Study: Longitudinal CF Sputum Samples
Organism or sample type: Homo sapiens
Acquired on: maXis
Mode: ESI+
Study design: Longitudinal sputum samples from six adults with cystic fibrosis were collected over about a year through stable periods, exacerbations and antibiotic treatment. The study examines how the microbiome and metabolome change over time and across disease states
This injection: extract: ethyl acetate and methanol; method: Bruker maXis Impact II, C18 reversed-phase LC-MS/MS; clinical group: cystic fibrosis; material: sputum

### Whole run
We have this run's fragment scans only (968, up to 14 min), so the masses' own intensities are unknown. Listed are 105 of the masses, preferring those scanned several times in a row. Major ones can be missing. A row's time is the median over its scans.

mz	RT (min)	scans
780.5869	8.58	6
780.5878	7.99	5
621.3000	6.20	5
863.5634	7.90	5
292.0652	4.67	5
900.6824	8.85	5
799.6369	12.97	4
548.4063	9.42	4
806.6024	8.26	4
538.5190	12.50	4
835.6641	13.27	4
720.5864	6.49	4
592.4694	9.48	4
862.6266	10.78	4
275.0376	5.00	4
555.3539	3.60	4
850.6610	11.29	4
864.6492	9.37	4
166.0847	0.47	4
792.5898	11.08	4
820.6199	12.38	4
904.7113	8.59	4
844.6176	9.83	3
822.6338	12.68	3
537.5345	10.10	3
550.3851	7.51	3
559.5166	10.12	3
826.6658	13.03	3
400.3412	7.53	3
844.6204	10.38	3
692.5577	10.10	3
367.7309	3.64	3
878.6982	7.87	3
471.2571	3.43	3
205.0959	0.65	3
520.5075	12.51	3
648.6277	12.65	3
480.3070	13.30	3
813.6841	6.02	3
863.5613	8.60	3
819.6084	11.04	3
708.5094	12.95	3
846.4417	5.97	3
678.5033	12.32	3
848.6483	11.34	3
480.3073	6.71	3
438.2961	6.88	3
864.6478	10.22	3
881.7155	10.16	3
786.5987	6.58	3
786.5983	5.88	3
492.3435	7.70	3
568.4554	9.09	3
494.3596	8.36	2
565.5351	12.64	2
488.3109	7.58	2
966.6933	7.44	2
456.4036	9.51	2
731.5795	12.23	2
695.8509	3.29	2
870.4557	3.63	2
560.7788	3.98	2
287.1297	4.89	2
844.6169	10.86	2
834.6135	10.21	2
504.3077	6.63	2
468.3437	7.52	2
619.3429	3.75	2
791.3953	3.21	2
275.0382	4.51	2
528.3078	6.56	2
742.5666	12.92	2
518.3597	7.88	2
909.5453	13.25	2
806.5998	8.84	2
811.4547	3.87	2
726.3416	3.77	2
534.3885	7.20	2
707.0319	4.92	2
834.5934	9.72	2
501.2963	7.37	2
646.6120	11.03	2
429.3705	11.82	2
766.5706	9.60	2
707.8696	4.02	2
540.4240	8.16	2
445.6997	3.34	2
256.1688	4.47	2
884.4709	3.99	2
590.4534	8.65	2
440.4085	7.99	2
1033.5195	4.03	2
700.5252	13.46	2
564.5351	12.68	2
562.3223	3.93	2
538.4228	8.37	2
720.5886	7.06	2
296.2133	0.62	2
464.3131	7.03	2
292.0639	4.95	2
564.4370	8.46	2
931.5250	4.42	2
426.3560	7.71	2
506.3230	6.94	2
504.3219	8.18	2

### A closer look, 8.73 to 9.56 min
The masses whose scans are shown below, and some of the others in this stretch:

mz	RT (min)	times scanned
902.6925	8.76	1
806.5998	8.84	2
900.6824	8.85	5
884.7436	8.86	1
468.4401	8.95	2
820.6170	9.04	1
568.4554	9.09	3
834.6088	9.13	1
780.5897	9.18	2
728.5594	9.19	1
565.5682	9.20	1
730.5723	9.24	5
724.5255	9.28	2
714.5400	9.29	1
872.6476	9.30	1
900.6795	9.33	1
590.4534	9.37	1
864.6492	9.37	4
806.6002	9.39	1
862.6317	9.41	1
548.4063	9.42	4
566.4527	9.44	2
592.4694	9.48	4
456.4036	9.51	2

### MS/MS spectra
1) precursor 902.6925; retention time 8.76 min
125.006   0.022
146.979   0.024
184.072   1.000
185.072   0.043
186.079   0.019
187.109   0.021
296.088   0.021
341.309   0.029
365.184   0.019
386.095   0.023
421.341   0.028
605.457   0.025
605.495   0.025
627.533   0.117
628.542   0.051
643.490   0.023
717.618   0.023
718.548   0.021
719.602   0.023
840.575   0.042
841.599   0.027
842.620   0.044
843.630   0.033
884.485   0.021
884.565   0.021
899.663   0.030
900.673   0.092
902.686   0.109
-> Ion formula probably C54H97NO7P+.
Assigned peaks:
  627.533 C41H71O4+
  902.686 C54H97NO7P+ (precursor)

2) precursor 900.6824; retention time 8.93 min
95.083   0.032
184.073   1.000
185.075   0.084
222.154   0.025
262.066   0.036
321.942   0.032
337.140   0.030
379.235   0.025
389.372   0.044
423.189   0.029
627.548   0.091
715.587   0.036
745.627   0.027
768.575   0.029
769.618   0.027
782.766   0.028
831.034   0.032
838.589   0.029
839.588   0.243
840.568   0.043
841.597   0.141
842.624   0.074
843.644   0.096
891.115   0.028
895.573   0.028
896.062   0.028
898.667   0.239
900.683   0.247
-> Ion formula probably C54H95NO7P+. A better scan would help confirm this.
Assigned peaks:
  841.597 C51H86O7P+
  900.683 C54H95NO7P+ (precursor)

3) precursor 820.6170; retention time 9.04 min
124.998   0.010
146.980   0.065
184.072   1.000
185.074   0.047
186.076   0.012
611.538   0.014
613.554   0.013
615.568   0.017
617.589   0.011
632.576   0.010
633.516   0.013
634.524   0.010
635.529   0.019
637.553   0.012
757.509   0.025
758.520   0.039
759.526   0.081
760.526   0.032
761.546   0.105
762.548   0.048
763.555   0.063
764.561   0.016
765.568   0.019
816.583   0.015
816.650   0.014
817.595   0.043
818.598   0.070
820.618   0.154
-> C48H87NO7P+; most likely C48H86NO7P as [M+H]+. No structure assigned. Likely class: Glycerophospholipids. A better scan would help confirm this.
Assigned peaks:
  761.546 C45H78O7P+
  763.555 C45H80O7P+
  820.618 C48H87NO7P+ (precursor)

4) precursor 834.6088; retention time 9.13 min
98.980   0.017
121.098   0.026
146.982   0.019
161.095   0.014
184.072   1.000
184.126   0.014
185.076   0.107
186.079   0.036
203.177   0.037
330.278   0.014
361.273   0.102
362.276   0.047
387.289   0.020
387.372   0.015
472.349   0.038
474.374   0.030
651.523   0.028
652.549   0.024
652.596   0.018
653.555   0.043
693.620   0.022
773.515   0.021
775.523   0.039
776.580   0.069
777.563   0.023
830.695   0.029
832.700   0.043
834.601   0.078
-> Ion formula probably C47H90KNO6P+. This ion alone may not settle the call.

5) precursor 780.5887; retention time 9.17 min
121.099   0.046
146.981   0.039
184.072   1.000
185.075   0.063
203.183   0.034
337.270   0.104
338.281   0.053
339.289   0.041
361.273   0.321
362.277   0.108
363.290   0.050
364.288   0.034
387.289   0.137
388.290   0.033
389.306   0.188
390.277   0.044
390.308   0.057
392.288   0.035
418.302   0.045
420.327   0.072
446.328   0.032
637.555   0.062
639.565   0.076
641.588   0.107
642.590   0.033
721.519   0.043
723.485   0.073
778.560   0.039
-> Ion formula probably C45H83NO7P+. Likely class: Glycerophospholipids.
Assigned peaks:
  337.270 C21H37O3+
  361.273 C23H37O3+
  389.306 C28H39N+•
  390.277 C27H36NO+
  418.302 C22H45NO4P+
  639.565 C43H75O3+

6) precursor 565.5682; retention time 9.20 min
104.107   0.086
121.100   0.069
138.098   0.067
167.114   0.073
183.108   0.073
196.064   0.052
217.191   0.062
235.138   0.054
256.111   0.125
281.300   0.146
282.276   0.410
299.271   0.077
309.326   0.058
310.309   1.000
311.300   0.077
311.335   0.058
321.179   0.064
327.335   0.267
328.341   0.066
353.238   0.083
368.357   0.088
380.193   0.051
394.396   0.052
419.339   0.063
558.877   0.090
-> Tentatively N-[2-(hexadecanoylamino)ethyl]octadecanamide, CCCCCCCCCCCCCCCCCC(=O)NCCNC(=O)CCCCCCCCCCCCCCC or a related isomer (C36H72N2O2, [M+H]+). A better scan would help confirm this.
Assigned peaks:
  121.100 C9H13+
  217.191 C11H25N2O2+
  282.276 C18H36NO+
  299.271 C22H35+
  310.309 C20H40NO+
  327.335 C20H43N2O+

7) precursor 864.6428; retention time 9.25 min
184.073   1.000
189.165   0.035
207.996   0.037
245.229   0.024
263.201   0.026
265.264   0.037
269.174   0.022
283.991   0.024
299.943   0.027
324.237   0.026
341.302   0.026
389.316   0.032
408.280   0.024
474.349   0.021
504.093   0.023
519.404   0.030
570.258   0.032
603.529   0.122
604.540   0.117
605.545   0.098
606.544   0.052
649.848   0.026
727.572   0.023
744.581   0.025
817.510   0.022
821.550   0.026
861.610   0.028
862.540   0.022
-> phosphatidylcholine; PC 42:5; C50H90NO8P; [M+H]+. Only the total of carbons and double bonds is known.
Assigned peaks:
  603.529 C39H71O4+
  605.545 C39H73O4+

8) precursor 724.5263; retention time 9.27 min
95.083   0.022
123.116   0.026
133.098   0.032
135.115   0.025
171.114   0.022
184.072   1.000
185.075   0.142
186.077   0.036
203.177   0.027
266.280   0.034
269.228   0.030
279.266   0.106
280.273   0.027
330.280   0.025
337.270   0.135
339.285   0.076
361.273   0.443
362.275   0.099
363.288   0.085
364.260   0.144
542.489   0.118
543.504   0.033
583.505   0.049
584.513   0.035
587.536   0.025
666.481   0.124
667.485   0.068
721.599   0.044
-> Ion formula C41H75NO7P+; adduct and structure open. Likely class: Glycerophospholipids.
Assigned peaks:
  279.266 C19H35O+
  337.270 C21H37O3+
  339.285 C21H39O3+
  363.288 C23H39O3+
  542.489 C36H64NO2+
  583.505 C39H67O3+
  666.481 C38H69NO6P+

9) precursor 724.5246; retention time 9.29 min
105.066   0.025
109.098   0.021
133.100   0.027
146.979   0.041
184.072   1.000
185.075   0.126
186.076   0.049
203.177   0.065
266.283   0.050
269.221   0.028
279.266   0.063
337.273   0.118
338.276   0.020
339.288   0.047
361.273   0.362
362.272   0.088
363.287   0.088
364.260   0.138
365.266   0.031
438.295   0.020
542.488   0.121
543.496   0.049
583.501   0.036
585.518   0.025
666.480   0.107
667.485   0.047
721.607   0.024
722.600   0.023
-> Ion formula C41H75NO7P+; adduct and structure open. Likely class: Glycerophospholipids.
Assigned peaks:
  203.177 C15H23+
  266.283 C18H36N+
  279.266 C19H35O+
  337.273 C21H37O3+
  339.288 C21H39O3+
  363.287 C23H39O3+
  542.488 C36H64NO2+
  666.480 C38H69NO6P+

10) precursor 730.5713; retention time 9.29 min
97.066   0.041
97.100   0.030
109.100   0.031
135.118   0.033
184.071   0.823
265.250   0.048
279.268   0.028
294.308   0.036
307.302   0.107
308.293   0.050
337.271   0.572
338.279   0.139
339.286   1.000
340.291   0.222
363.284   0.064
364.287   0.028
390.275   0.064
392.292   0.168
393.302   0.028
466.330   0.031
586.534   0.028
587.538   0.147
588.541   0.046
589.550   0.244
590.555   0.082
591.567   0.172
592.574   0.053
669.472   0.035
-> Ion formula C41H81NO7P+; adduct and structure open. Likely class: Glycerophospholipids.
Assigned peaks:
  265.250 C18H33O+
  308.293 C20H38NO+
  337.271 C21H37O3+
  339.286 C21H39O3+
  363.284 C23H39O3+
  392.292 C27H38NO+
  587.538 C39H71O3+
  589.550 C39H73O3+
  591.567 C39H75O3+

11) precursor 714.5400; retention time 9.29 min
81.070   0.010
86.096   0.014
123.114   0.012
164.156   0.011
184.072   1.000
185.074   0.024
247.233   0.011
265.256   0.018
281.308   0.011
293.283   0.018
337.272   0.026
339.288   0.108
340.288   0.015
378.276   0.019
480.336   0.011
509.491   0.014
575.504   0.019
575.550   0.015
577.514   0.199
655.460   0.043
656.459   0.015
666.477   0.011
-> Ion formula probably C38H78NNaO7P+. This ion alone may not settle the call.
Assigned peaks:
  339.288 C21H39O3+
  655.460 C35H69NaO7P+

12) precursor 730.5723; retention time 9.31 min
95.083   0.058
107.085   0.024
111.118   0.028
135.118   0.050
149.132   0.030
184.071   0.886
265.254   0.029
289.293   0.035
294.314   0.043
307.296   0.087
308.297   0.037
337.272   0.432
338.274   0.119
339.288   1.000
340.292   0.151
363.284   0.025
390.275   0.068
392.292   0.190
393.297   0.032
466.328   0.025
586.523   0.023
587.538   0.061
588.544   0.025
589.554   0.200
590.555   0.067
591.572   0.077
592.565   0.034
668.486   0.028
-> Ion formula C41H81NO7P+; adduct and structure open. Likely class: Glycerophospholipids.
Assigned peaks:
  294.314 C20H40N+
  307.296 C21H39O+
  337.272 C21H37O3+
  339.288 C21H39O3+
  392.292 C27H38NO+
  587.538 C39H71O3+
  589.554 C39H73O3+

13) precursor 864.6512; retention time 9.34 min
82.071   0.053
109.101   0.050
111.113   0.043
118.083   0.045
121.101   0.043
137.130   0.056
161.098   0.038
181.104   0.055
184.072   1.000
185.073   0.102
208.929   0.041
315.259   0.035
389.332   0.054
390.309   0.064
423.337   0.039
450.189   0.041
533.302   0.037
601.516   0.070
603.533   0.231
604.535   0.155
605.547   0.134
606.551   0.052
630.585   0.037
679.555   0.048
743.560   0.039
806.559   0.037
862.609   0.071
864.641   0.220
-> Probably PC 42:5, C50H90NO8P, as [M+H]+. A better scan would help confirm this.
Assigned peaks:
  121.101 C9H13+
  390.309 C21H45NO3P+
  601.516 C39H69O4+
  604.535 C35H75NO4P+
  605.547 C39H73O4+
  679.555 C38H80O7P+
  864.641 C50H91NO8P+ (precursor)

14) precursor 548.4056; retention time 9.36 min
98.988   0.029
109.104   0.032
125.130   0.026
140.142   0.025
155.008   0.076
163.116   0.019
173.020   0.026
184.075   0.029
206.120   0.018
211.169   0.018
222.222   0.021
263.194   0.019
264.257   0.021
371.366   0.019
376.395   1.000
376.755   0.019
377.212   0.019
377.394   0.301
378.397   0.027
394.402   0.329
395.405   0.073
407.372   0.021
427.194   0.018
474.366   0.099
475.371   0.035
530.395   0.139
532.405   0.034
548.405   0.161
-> Ion formula probably C29H59NO6P+.

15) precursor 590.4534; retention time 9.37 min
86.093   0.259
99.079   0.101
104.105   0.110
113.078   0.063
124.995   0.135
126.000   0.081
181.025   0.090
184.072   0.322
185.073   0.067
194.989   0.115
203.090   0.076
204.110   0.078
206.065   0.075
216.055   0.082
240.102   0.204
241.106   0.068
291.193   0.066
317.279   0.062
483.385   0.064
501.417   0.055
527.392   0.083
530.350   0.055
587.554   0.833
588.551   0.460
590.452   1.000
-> Ion formula probably C32H65NO6P+.

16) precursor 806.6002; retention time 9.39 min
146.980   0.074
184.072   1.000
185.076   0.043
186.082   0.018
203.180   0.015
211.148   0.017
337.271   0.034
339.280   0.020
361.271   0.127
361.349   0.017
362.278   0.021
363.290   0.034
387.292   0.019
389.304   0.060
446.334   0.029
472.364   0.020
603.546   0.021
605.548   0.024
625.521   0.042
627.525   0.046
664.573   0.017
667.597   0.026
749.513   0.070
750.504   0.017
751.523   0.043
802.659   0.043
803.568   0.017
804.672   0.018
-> Ion formula probably C47H85NO7P+. A better scan would help confirm this.
Assigned peaks:
  361.271 C23H37O3+

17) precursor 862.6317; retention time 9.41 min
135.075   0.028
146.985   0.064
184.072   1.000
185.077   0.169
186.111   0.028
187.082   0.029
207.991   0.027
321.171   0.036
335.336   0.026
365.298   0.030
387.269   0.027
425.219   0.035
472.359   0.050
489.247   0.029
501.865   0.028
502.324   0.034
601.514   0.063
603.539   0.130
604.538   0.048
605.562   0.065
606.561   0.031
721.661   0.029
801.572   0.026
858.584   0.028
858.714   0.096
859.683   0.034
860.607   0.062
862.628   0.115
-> Probably PC 42:6, C50H88NO8P, as [M+H]+.
Assigned peaks:
  601.514 C39H69O4+
  862.628 C50H89NO8P+ (precursor)

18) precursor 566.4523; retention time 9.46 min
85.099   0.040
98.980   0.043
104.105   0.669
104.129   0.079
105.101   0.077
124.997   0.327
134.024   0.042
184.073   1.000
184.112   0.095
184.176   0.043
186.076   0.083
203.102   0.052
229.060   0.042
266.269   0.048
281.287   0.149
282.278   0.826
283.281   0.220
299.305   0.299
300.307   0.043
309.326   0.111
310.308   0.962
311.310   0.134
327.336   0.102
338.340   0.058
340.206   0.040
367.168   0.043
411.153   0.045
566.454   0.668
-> Low-mass fragments fit 105.101 C4H13N2O+, 104.105 C5H14NO+. Often a marker: 104.105 (choline); isomers are possible.

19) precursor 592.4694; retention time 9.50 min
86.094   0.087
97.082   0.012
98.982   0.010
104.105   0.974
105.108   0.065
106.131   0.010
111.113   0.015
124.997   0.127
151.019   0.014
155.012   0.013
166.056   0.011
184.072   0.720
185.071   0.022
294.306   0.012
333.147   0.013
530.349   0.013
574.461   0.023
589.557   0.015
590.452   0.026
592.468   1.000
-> [M+H]+ of LPC O-24:1, C32H66NO6P; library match, given at the level the spectrum supports. Compound class: ether lysophosphatidylcholine.
Assigned peaks:
  104.105 C5H14NO+
  592.468 C32H67NO6P+ (precursor)

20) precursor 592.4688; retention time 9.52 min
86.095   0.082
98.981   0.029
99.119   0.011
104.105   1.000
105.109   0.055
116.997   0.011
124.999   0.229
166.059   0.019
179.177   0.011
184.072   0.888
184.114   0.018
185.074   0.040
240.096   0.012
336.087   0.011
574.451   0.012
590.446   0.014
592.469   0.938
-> C32H66NO6P, seen as [M+H]+: LPC O-24:1. Belongs to ether lysophosphatidylcholine.
Assigned peaks:
  86.095 C5H12N+
  104.105 C5H14NO+
  124.999 C2H6O4P+
  592.469 C32H67NO6P+ (precursor)

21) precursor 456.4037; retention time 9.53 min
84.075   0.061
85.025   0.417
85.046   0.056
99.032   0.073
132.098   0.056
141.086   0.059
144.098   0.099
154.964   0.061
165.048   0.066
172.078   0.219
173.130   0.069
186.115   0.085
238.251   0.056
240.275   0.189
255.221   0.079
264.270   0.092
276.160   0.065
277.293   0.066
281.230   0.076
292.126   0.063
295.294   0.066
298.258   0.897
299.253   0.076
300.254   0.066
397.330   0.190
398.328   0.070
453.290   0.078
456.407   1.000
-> Mass differences fit C3H9N to 397.330. Low-mass fragments fit 173.130 C13H17+.

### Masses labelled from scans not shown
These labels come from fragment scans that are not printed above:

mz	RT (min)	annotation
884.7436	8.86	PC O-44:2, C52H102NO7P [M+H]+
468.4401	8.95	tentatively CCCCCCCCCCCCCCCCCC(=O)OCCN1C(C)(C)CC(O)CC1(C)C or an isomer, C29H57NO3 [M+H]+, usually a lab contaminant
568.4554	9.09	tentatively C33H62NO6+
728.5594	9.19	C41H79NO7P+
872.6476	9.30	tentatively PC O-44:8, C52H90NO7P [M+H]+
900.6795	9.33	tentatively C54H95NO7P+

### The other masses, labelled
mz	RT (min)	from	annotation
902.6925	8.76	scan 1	tentatively C54H97NO7P+
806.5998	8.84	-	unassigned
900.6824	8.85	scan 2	tentatively C54H95NO7P+
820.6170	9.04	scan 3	probably C48H86NO7P [M+H]+
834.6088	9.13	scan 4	tentatively C47H90KNO6P+
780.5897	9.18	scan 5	tentatively C45H83NO7P+
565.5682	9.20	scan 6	tentatively N-[2-(hexadecanoylamino)ethyl]octadecanamide or an isomer, C36H72N2O2 [M+H]+, usually a lab contaminant
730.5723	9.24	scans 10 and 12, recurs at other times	C41H81NO7P+ (perhaps background, or a peak's tail)
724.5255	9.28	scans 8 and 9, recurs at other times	C41H75NO7P+ (perhaps background, or a peak's tail)
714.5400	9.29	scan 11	tentatively C38H78NNaO7P+
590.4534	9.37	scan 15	tentatively C32H65NO6P+
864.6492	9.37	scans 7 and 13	PC 42:5, C50H90NO8P [M+H]+
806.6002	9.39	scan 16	tentatively C47H85NO7P+
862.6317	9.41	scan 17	likely PC 42:6, C50H88NO8P [M+H]+
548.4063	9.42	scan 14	tentatively C29H59NO6P+
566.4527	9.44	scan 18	unassigned
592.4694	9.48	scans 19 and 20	putatively LPC O-24:1, C32H66NO6P [M+H]+
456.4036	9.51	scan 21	unassigned